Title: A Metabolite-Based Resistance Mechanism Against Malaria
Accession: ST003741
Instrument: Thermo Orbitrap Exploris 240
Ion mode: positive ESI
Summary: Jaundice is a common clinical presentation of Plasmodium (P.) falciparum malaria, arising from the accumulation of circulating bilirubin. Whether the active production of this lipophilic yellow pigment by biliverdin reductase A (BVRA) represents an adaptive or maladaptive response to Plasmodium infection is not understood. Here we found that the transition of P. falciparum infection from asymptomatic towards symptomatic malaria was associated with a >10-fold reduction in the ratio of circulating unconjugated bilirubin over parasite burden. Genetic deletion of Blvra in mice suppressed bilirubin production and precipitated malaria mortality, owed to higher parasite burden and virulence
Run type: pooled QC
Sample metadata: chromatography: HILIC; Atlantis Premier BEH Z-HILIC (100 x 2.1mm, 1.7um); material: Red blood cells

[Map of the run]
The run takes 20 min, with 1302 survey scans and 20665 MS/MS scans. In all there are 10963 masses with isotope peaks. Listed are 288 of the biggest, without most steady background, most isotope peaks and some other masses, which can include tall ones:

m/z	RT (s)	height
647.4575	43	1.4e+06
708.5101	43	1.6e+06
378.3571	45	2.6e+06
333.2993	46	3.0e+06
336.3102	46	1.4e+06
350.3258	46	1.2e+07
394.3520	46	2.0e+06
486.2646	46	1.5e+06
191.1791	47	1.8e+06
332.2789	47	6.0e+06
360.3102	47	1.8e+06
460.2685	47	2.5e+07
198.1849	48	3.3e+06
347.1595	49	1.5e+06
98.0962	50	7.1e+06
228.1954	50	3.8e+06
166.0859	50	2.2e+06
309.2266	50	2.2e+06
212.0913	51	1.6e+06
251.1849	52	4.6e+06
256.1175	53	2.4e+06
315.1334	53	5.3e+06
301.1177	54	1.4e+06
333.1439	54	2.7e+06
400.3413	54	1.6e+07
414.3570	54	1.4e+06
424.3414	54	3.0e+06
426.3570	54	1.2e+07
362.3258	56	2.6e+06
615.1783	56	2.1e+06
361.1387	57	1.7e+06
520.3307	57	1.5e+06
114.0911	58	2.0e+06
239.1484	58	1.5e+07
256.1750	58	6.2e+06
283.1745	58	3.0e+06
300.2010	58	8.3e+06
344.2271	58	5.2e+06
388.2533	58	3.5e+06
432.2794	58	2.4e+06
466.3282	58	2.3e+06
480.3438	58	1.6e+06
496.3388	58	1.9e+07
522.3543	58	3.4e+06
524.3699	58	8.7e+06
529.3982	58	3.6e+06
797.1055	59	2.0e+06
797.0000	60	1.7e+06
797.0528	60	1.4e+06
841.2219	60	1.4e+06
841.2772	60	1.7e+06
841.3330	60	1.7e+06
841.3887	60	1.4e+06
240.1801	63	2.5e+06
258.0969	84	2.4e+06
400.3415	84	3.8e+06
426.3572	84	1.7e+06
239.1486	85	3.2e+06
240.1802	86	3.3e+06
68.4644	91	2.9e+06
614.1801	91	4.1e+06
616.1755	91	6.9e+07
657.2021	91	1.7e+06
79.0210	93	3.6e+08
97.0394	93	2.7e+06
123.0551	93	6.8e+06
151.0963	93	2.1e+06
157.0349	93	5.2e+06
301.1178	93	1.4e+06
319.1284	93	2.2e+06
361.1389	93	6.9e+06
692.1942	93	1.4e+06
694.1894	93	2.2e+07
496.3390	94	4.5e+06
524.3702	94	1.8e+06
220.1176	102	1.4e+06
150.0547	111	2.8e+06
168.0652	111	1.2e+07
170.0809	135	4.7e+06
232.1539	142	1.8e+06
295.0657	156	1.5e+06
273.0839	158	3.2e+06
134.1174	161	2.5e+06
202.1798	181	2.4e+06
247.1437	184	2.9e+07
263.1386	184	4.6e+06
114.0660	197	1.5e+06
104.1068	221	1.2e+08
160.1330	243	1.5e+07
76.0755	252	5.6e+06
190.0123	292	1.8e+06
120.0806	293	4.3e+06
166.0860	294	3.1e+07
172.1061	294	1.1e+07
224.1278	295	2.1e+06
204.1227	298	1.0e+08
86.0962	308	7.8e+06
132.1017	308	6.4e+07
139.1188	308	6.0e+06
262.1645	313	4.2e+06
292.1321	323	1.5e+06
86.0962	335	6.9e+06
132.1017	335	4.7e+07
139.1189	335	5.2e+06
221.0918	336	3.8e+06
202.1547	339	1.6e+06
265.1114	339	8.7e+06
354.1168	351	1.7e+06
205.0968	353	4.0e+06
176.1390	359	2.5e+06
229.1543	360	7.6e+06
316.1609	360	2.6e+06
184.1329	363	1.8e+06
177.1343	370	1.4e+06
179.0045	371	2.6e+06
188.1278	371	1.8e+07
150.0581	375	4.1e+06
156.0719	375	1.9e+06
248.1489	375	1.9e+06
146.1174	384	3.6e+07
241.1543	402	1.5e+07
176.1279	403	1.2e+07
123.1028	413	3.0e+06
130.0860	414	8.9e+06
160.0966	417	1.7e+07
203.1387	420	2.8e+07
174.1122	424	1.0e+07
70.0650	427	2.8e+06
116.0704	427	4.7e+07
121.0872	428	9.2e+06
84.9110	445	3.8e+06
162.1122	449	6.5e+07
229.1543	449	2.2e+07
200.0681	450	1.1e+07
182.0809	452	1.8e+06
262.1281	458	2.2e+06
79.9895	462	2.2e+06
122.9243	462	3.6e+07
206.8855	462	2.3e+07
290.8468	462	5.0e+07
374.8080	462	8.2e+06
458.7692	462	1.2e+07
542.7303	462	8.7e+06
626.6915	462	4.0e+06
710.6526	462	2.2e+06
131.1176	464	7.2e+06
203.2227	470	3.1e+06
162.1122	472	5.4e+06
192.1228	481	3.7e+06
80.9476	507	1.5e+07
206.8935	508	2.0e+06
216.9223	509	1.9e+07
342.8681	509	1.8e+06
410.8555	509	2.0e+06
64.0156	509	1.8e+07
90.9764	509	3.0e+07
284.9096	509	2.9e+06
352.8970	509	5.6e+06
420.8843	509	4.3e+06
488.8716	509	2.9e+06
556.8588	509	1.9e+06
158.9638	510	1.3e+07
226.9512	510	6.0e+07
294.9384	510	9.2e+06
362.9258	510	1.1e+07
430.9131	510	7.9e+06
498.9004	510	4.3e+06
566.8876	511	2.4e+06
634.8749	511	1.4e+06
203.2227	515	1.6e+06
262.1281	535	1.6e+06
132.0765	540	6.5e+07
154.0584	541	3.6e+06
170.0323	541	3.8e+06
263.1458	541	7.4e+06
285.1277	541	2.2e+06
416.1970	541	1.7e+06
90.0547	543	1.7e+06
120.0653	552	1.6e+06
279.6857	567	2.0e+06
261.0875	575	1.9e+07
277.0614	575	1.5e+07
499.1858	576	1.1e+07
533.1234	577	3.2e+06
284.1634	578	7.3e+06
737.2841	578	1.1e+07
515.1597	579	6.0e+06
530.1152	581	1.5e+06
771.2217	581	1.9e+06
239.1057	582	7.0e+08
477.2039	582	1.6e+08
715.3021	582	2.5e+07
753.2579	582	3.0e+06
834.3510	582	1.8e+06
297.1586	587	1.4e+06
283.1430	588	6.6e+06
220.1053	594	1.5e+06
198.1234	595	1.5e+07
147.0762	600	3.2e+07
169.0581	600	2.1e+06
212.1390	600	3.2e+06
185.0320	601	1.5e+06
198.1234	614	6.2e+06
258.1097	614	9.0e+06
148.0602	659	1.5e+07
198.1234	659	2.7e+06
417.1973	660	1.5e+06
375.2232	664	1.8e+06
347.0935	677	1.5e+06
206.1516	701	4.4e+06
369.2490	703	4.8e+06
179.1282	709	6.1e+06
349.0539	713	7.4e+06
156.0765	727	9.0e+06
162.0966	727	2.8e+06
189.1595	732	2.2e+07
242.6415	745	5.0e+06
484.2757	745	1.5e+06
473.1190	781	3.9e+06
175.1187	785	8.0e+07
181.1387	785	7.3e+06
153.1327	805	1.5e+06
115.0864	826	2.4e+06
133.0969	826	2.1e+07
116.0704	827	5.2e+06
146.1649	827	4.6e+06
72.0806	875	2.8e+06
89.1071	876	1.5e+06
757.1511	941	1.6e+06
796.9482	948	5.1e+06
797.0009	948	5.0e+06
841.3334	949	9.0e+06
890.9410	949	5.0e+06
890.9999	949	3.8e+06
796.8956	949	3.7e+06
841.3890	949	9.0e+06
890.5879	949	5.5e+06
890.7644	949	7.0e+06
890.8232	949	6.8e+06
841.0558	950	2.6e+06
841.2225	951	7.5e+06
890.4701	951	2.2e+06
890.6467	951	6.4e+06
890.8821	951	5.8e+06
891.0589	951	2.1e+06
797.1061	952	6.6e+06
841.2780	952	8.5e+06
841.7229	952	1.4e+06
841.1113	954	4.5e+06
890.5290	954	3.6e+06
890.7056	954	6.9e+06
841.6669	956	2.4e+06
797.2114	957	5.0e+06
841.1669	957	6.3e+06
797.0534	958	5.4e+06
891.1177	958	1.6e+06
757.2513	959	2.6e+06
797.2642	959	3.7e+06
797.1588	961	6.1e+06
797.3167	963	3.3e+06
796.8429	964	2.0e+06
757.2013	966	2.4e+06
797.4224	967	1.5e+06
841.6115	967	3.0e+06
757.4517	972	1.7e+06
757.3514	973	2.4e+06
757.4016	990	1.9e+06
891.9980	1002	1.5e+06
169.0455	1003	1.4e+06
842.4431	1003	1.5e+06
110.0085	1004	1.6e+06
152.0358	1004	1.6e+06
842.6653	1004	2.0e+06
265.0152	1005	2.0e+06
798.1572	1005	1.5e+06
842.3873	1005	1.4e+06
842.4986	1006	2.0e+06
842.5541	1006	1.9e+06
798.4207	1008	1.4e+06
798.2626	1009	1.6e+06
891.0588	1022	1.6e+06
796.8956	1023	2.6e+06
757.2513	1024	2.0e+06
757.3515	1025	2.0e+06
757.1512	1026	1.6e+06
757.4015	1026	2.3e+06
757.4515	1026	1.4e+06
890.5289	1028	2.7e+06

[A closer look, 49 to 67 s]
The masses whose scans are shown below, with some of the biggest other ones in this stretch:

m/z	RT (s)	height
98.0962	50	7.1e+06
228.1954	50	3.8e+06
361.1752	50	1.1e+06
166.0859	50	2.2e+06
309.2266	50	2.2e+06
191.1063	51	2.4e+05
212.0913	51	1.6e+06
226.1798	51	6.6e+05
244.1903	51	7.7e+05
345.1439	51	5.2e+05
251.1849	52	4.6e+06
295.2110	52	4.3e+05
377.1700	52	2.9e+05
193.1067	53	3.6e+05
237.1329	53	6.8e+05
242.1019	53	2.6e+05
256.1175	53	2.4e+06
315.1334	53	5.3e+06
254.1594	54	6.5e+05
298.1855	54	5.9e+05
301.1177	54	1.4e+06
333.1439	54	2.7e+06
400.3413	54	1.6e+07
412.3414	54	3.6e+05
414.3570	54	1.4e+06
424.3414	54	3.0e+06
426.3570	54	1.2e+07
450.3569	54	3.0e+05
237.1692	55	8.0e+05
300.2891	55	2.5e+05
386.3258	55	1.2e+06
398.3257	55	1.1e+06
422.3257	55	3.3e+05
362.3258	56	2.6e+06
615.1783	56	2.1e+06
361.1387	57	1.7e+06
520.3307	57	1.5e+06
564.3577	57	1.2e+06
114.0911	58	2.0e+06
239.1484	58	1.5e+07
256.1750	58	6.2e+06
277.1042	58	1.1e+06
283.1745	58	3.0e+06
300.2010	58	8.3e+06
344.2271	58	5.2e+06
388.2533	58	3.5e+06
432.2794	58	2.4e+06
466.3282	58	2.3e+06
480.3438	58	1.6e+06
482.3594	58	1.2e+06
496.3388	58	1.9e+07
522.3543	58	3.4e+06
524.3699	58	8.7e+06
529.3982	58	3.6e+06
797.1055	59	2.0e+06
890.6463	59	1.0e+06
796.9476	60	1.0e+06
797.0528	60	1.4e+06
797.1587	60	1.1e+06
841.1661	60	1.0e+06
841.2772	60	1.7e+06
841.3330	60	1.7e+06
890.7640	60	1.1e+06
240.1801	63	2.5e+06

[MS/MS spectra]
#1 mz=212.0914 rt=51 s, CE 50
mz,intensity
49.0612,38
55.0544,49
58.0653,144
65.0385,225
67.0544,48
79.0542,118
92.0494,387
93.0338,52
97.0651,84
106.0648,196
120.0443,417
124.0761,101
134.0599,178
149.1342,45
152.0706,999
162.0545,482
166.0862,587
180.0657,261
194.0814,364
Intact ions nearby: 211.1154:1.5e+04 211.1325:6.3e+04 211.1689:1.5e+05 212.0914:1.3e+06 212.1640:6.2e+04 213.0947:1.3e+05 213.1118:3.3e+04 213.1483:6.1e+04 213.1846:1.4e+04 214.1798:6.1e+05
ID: The ion is C10H14NO4+. Estimated probability 1.00.
Assigned peaks: 55.0544: C4H7+ | 58.0653: C3H8N+ | 65.0385: C5H5+ | 67.0544: C5H7+ | 79.0542: C6H7+ | 92.0494: C6H6N+ | 93.0338: C6H5O+ | 97.0651: C6H9O+ | 106.0648: C7H8N+ | 120.0443: C7H6NO+ | 124.0761: C7H10NO+ | 134.0599: C8H8NO+ | 152.0706: C8H10NO2+ | 162.0545: C9H8NO2+ | 166.0862: C9H12NO2+ | 180.0657: C9H10NO3+ | 194.0814: C10H12NO3+

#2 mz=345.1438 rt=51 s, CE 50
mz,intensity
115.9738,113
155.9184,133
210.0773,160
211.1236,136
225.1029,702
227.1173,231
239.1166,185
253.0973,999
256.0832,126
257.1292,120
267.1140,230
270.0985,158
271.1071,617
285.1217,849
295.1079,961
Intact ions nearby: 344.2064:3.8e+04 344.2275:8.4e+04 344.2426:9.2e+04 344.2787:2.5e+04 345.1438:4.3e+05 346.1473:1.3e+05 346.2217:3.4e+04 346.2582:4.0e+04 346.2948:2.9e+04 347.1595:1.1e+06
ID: Likely formula C18H20N2O5 ([M+H]+, ion C18H21N2O5+). Estimated probability 0.97.
Assigned peaks: 115.9738: C3O5+• | 211.1236: C14H15N2+ | 225.1029: C14H13N2O+ | 227.1173: C14H15N2O+ | 253.0973: C15H13N2O2+ | 256.0832: C14H12N2O3+• | 257.1292: C15H17N2O2+ | 271.1071: C15H15N2O3+ | 295.1079: C17H15N2O3+

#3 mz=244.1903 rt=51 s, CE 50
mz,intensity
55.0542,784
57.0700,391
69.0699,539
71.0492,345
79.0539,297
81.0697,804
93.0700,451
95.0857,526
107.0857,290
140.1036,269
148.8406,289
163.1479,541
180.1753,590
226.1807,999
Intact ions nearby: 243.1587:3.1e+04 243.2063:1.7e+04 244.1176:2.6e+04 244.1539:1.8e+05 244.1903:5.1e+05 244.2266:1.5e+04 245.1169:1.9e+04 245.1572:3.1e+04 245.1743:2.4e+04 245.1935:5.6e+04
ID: Likely formula C13H25NO3 ([M+H]+, ion C13H26NO3+). Estimated probability 0.93.
Assigned peaks: 55.0542: C4H7+ | 57.0700: C4H9+ | 69.0699: C5H9+ | 71.0492: C4H7O+ | 79.0539: C6H7+ | 81.0697: C6H9+ | 93.0700: C7H9+ | 95.0857: C7H11+ | 107.0857: C8H11+ | 163.1479: C12H19+ | 180.1753: C12H22N+ | 226.1807: C13H24NO2+

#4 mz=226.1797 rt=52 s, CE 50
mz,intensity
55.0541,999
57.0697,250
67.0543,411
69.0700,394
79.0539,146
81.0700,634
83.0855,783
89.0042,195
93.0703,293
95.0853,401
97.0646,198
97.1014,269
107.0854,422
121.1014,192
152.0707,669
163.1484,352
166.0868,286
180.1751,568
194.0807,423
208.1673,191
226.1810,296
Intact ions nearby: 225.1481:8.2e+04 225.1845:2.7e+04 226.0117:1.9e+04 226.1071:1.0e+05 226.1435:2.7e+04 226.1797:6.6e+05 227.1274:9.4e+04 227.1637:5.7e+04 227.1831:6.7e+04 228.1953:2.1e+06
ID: Elutes with scan 3, and the two masses fit one molecule, C13H25NO3, as [M+H]+ there and [M+H-H2O]+ here. So this ion is probably C13H24NO2+.
Assigned peaks: 55.0541: C4H7+ | 57.0697: C4H9+ | 67.0543: C5H7+ | 69.0700: C5H9+ | 79.0539: C6H7+ | 81.0700: C6H9+ | 83.0855: C6H11+ | 93.0703: C7H9+ | 95.0853: C7H11+ | 97.0646: C6H9O+ | 97.1014: C7H13+ | 107.0854: C8H11+ | 121.1014: C9H13+ | 163.1484: C12H19+ | 180.1751: C12H22N+ | 226.1810: C13H24NO2+ precursor

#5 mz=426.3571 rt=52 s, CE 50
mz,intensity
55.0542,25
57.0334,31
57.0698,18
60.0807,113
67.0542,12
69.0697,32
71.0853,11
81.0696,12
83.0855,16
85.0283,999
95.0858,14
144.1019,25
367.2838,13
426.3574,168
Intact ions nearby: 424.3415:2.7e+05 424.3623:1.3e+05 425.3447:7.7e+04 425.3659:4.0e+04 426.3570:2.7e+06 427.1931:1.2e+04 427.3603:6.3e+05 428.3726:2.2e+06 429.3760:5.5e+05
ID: The ion is C25H48NO4+. Estimated probability 1.00. Class: Fatty Acyls.
Assigned peaks: 60.0807: C3H10N+ | 85.0283: C4H5O2+ | 426.3574: C25H48NO4+ precursor

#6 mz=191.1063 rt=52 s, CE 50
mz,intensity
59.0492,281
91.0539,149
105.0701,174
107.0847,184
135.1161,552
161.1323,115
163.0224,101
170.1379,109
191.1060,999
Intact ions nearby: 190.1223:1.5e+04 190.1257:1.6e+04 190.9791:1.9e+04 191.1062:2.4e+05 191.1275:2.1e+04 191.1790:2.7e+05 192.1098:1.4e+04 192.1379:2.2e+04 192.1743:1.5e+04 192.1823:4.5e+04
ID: The ion is C12H15O2+. Possibly formed in the source. Estimated probability 0.97.
Assigned peaks: 59.0492: C3H7O+ | 91.0539: C7H7+ | 105.0701: C8H9+ | 107.0847: C8H11+ | 135.1161: C10H15+ | 191.1060: C12H15O2+ precursor

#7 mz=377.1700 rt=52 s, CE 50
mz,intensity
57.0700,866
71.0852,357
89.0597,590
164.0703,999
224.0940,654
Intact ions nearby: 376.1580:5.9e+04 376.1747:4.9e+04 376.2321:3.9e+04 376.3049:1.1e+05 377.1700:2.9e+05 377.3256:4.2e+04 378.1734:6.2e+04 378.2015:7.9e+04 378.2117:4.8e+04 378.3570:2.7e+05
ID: Best ion formula, uncertain: C19H25N2O6+. Estimated probability 0.51.
Assigned peaks: 57.0700: C4H9+ | 71.0852: C5H11+ | 89.0597: C4H9O2+ | 164.0703: C9H10NO2+ | 224.0940: C14H12N2O+•

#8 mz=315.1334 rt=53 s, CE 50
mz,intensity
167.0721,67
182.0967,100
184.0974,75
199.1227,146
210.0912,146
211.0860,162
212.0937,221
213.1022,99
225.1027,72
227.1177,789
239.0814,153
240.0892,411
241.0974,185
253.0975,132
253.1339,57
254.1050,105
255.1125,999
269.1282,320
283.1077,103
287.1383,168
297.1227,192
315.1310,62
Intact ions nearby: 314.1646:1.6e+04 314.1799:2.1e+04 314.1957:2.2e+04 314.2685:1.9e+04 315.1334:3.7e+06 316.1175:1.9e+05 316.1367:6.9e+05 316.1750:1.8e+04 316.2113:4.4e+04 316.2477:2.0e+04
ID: The ion is C17H19N2O4+. Estimated probability 1.00.
Assigned peaks: 182.0967: C13H12N+ | 184.0974: C9H14NO3+ | 199.1227: C13H15N2+ | 210.0912: C14H12NO+ | 211.0860: C13H11N2O+ | 212.0937: C13H12N2O+• | 213.1022: C13H13N2O+ | 225.1027: C14H13N2O+ | 227.1177: C14H15N2O+ | 239.0814: C14H11N2O2+ | 240.0892: C14H12N2O2+• | 241.0974: C14H13N2O2+ | 253.0975: C15H13N2O2+ | 253.1339: C16H17N2O+ | 254.1050: C15H14N2O2+• | 255.1125: C15H15N2O2+ | 269.1282: C16H17N2O2+ | 283.1077: C16H15N2O3+ | 287.1383: C16H19N2O3+ | 297.1227: C17H17N2O3+ | 315.1310: C17H19N2O4+ precursor

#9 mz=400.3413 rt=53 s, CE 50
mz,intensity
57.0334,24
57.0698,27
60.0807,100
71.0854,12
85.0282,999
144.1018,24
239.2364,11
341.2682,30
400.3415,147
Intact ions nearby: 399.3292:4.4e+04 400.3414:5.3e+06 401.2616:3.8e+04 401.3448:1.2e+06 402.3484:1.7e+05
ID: The ion is C23H46NO4+. Estimated probability 1.00. Class: Fatty Acyls.
Assigned peaks: 60.0807: C3H10N+ | 85.0282: C4H5O2+ | 400.3415: C23H46NO4+ precursor

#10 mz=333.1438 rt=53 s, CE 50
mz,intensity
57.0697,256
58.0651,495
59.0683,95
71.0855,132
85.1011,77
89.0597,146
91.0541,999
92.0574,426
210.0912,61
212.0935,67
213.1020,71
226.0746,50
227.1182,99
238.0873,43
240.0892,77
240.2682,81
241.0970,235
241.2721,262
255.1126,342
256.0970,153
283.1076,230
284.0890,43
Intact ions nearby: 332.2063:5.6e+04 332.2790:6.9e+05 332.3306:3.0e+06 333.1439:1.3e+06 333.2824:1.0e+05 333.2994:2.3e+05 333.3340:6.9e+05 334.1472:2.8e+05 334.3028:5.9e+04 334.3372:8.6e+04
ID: The ion is C17H21N2O5+. This ion alone may not settle the call. Estimated probability 0.95.
Assigned peaks: 57.0697: C4H9+ | 58.0651: C3H8N+ | 71.0855: C5H11+ | 85.1011: C6H13+ | 91.0541: C7H7+ | 210.0912: C14H12NO+ | 213.1020: C13H13N2O+ | 227.1182: C14H15N2O+ | 241.0970: C14H13N2O2+ | 255.1126: C15H15N2O2+ | 256.0970: C15H14NO3+ | 283.1076: C16H15N2O3+

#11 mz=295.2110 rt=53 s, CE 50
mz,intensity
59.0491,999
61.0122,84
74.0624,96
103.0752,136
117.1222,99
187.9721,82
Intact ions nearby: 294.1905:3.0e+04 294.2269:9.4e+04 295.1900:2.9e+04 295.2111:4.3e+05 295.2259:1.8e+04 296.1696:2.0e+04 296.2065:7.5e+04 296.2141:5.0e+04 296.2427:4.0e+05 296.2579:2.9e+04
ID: The ion is C14H31O6+. Estimated probability 0.91.
Assigned peaks: 59.0491: C3H7O+ | 103.0752: C5H11O2+

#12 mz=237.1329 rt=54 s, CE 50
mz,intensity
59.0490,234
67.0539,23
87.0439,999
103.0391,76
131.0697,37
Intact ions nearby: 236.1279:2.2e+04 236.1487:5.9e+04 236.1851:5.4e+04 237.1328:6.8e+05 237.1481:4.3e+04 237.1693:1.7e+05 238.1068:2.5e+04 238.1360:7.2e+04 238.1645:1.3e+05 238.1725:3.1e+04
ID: Likely formula C10H20O6 ([M+H]+, ion C10H21O6+). Estimated probability 1.00.
Assigned peaks: 59.0490: C3H7O+ | 87.0439: C4H7O2+ | 103.0391: C4H7O3+

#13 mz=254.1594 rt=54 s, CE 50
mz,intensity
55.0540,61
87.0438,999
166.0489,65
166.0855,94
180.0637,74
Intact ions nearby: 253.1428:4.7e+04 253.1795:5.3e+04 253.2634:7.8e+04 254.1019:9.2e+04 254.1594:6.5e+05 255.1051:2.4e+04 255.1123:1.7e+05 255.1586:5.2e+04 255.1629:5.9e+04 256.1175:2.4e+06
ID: Appears at about the same time as scan 12, and together they fit one molecule, C10H20O6, as [M+H]+ there and [M+NH4]+ here. That would make the ion C10H24NO6+.
Assigned peaks: 55.0540: C4H7+ | 87.0438: C4H7O2+ | 166.0855: C9H12NO2+

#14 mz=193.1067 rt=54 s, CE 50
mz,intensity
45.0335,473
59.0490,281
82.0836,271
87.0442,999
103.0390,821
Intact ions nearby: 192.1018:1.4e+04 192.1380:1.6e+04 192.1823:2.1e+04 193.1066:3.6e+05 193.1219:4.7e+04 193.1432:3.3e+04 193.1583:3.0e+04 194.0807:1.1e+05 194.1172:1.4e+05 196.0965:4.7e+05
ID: Likely formula C8H16O5 ([M+H]+, ion C8H17O5+). Estimated probability 0.96.
Assigned peaks: 45.0335: C2H5O+ | 59.0490: C3H7O+ | 87.0442: C4H7O2+ | 103.0390: C4H7O3+

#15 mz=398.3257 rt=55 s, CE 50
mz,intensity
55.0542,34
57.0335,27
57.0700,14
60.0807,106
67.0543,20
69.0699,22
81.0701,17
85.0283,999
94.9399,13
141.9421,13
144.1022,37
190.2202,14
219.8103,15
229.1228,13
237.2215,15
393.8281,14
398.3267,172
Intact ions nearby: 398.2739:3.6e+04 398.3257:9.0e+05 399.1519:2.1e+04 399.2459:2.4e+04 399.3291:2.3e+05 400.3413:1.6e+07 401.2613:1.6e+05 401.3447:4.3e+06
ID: The ion is C23H44NO4+. Estimated probability 1.00.
Assigned peaks: 60.0807: C3H10N+ | 85.0283: C4H5O2+ | 398.3267: C23H44NO4+ precursor

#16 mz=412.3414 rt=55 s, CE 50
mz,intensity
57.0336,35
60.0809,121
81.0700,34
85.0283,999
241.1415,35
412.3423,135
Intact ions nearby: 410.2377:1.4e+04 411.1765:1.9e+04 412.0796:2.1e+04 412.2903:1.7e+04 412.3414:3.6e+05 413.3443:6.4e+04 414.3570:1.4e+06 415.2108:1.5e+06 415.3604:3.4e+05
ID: The ion is C24H46NO4+. Estimated probability 1.00.
Assigned peaks: 60.0809: C3H10N+ | 85.0283: C4H5O2+ | 412.3423: C24H46NO4+ precursor

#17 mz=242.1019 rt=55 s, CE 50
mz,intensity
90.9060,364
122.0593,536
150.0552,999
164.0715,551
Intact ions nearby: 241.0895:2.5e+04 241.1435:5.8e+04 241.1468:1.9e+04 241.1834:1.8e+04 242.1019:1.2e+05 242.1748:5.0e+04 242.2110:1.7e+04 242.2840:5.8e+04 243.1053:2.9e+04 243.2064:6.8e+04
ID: The ion is C11H16NO5+. Estimated probability 0.93.
Assigned peaks: 122.0593: C7H8NO+ | 150.0552: C8H8NO2+

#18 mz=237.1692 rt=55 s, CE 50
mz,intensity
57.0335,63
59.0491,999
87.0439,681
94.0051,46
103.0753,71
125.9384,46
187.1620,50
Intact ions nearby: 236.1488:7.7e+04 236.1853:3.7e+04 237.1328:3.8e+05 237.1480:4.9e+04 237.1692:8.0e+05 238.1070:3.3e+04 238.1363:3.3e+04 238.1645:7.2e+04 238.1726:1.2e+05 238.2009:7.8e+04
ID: Likely formula C11H24O5 ([M+H]+, ion C11H25O5+). Estimated probability 0.96. Class: Organooxygen compounds.
Structure candidates for C11H24O5 [M+H]+, most likely first: 1,1-diethoxy-2-[2-(2-methoxyethoxy)ethoxy]ethane, CCOC(COCCOCCOC)OCC 0.36 | other 0.64
Assigned peaks: 57.0335: C3H5O+ | 59.0491: C3H7O+ | 87.0439: C4H7O2+ | 103.0753: C5H11O2+

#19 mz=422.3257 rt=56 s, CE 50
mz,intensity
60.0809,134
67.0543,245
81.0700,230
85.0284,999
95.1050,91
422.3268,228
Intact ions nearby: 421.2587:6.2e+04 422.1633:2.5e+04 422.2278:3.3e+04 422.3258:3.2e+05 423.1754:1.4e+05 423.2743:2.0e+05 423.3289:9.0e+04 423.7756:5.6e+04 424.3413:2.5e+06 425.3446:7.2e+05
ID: The ion is C25H44NO4+. Estimated probability 0.99.
Assigned peaks: 60.0809: C3H10N+ | 67.0543: C5H7+ | 81.0700: C6H9+ | 85.0284: C4H5O2+ | 422.3268: C25H44NO4+ precursor

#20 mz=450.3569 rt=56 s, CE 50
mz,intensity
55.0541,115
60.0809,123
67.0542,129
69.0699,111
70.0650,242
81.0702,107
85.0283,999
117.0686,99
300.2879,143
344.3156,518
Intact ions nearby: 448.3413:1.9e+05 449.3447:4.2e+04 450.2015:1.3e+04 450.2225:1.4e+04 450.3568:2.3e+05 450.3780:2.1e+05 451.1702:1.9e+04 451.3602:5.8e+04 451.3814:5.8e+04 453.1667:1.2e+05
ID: The ion is C27H48NO4+. Estimated probability 1.00.
Assigned peaks: 55.0541: C4H7+ | 60.0809: C3H10N+ | 67.0542: C5H7+ | 69.0699: C5H9+ | 70.0650: C4H8N+ | 81.0702: C6H9+ | 85.0283: C4H5O2+ | 344.3156: C20H42NO3+

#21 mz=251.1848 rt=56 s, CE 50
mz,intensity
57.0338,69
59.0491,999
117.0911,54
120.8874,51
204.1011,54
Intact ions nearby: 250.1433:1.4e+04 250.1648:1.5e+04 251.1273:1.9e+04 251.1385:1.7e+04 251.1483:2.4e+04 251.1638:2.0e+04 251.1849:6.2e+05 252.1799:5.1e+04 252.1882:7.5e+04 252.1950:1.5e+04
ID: [M+H]+ of C12H26O5, probably Tetrapropylene glycol, CC(O)COC(C)COC(C)COC(C)CO. Estimated probability 0.71. Class: Organooxygen compounds.
Structure candidates for C12H26O5 [M+H]+, most likely first: Tetrapropylene glycol, CC(O)COC(C)COC(C)COC(C)CO 0.71 | CC(O)COC(C)COCC(C)OCC(C)O 0.04 | other 0.25
Assigned peaks: 57.0338: C3H5O+ | 59.0491: C3H7O+ | 117.0911: C6H13O2+

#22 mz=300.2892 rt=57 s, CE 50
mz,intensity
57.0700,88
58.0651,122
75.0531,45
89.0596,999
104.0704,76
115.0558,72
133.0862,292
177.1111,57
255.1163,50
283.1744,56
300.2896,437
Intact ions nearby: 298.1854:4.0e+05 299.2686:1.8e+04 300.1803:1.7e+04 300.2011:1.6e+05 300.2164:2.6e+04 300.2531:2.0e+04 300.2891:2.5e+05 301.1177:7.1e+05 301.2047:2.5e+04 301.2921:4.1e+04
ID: The ion is C18H38NO2+. Possibly formed in the source. Estimated probability 1.00.
Assigned peaks: 57.0700: C4H9+ | 58.0651: C3H8N+ | 104.0704: C4H10NO2+ | 300.2896: C18H38NO2+ precursor

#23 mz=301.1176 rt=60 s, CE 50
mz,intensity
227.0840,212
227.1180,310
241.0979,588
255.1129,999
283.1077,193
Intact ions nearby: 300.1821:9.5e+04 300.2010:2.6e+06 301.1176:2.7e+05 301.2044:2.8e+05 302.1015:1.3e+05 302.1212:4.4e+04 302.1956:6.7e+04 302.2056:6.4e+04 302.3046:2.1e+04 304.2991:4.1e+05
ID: Likely formula C16H16N2O4 ([M+H]+, ion C16H17N2O4+). Estimated probability 0.78. The spectrum may be mixed.
Structure candidates for C16H16N2O4 [M+H]+, most likely first: C=CCc1c(OCC(=O)O)ccc2ncn(CC=C)c(=O)c12 0.05 | C=CC1=C(C)C(=CC2=NC(=O)C(CCC(=O)O)=C2C)NC1=O 0.04 | C=CCc1c(OCC(=O)O)ccc2nc3n(c(=O)c12)CCC3 0.04 | COc1ccc2[nH]c3c(c2c1)CCN1C(=O)CCC31C(=O)O 0.04 | other 0.83
Assigned peaks: 227.1180: C14H15N2O+ | 255.1129: C15H15N2O2+ | 283.1077: C16H15N2O3+

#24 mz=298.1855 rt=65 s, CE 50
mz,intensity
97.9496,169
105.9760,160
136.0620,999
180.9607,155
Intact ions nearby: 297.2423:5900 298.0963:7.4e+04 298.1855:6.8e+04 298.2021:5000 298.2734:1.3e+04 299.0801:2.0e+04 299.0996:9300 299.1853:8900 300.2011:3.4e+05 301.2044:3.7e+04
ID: Best ion formula, uncertain: C12H28NO7+. This scan alone may not settle the call. Much of the strong signal is not assigned to this ion. The spectrum may be mixed.

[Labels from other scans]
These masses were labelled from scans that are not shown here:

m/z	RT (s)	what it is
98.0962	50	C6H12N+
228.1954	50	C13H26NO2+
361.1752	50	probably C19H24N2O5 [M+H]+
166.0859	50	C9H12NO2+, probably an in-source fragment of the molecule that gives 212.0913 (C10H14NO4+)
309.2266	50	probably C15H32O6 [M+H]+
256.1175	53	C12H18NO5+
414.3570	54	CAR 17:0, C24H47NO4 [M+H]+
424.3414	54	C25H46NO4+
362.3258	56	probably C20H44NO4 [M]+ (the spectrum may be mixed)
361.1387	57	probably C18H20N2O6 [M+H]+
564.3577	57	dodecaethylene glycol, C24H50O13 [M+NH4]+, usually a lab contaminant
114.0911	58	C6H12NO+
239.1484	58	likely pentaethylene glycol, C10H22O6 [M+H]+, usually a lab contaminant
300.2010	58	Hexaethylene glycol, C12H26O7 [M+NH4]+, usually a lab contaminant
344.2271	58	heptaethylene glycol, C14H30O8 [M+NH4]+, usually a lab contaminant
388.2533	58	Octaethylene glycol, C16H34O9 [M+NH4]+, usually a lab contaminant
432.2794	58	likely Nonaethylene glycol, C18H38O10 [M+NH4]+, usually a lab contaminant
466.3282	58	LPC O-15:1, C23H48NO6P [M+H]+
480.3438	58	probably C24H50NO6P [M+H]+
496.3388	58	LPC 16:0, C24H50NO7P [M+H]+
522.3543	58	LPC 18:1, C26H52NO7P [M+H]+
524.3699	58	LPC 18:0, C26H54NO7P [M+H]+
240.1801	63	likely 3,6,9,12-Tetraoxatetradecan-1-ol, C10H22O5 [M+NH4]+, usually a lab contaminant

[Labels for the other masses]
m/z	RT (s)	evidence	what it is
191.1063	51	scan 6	C12H15O2+
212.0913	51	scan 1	C10H14NO4+
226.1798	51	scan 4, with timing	probably [M+H-H2O]+ of the molecule that gives 244.1903 (C13H25NO3)
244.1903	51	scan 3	probably C13H25NO3 [M+H]+
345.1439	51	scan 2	probably C18H20N2O5 [M+H]+
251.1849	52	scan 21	likely Tetrapropylene glycol, C12H26O5 [M+H]+, usually a lab contaminant
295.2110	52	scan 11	C14H31O6+
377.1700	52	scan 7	tentatively C19H25N2O6+
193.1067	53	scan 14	probably C8H16O5 [M+H]+
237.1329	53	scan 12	probably C10H20O6 [M+H]+
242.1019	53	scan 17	C11H16NO5+
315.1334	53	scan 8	C17H19N2O4+
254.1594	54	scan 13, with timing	probably [M+NH4]+ of the molecule that gives 237.1329 (C10H20O6)
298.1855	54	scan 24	tentatively C12H28NO7+ (the spectrum may be mixed)
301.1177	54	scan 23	probably C16H16N2O4 [M+H]+ (the spectrum may be mixed)
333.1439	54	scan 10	probably C17H21N2O5+
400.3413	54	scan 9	C23H46NO4+
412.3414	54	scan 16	C24H46NO4+
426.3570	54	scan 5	C25H48NO4+
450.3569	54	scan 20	C27H48NO4+
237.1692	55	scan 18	probably C11H24O5 [M+H]+
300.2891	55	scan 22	C18H38NO2+
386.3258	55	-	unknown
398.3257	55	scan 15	C23H44NO4+
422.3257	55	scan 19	C25H44NO4+
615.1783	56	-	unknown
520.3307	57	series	likely a PEG-type polymer or detergent, in a series 44.026 Da apart in neutral mass
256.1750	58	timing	probably [M+NH4]+ of the molecule that gives 239.1484 (likely pentaethylene glycol), usually a lab contaminant
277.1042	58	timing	probably [M+K]+ of the molecule that gives 239.1484 (likely pentaethylene glycol), usually a lab contaminant
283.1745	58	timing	probably [M+H]+ of the molecule that gives 300.2010 (Hexaethylene glycol), usually a lab contaminant
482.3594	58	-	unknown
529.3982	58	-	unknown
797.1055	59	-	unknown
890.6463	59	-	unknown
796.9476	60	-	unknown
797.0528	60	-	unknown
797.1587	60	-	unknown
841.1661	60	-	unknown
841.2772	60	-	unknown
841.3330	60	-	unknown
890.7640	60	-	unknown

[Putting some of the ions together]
- At 51 s, 2 masses probably come from one molecule, C13H25NO3: 244.1903 [M+H]+ and 226.1798 [M+H-H2O]+.
- At 53 s, 2 masses probably come from one molecule, C10H20O6: 237.1329 [M+H]+ and 254.1594 [M+NH4]+.
- At 58 s, 3 masses probably come from one molecule, likely pentaethylene glycol (C10H22O6), usually a lab contaminant: 239.1484 [M+H]+, 256.1750 [M+NH4]+ and 277.1042 [M+K]+.
- At 58 s, 2 masses probably come from one molecule, Hexaethylene glycol (C12H26O7), usually a lab contaminant: 300.2010 [M+NH4]+ and 283.1745 [M+H]+.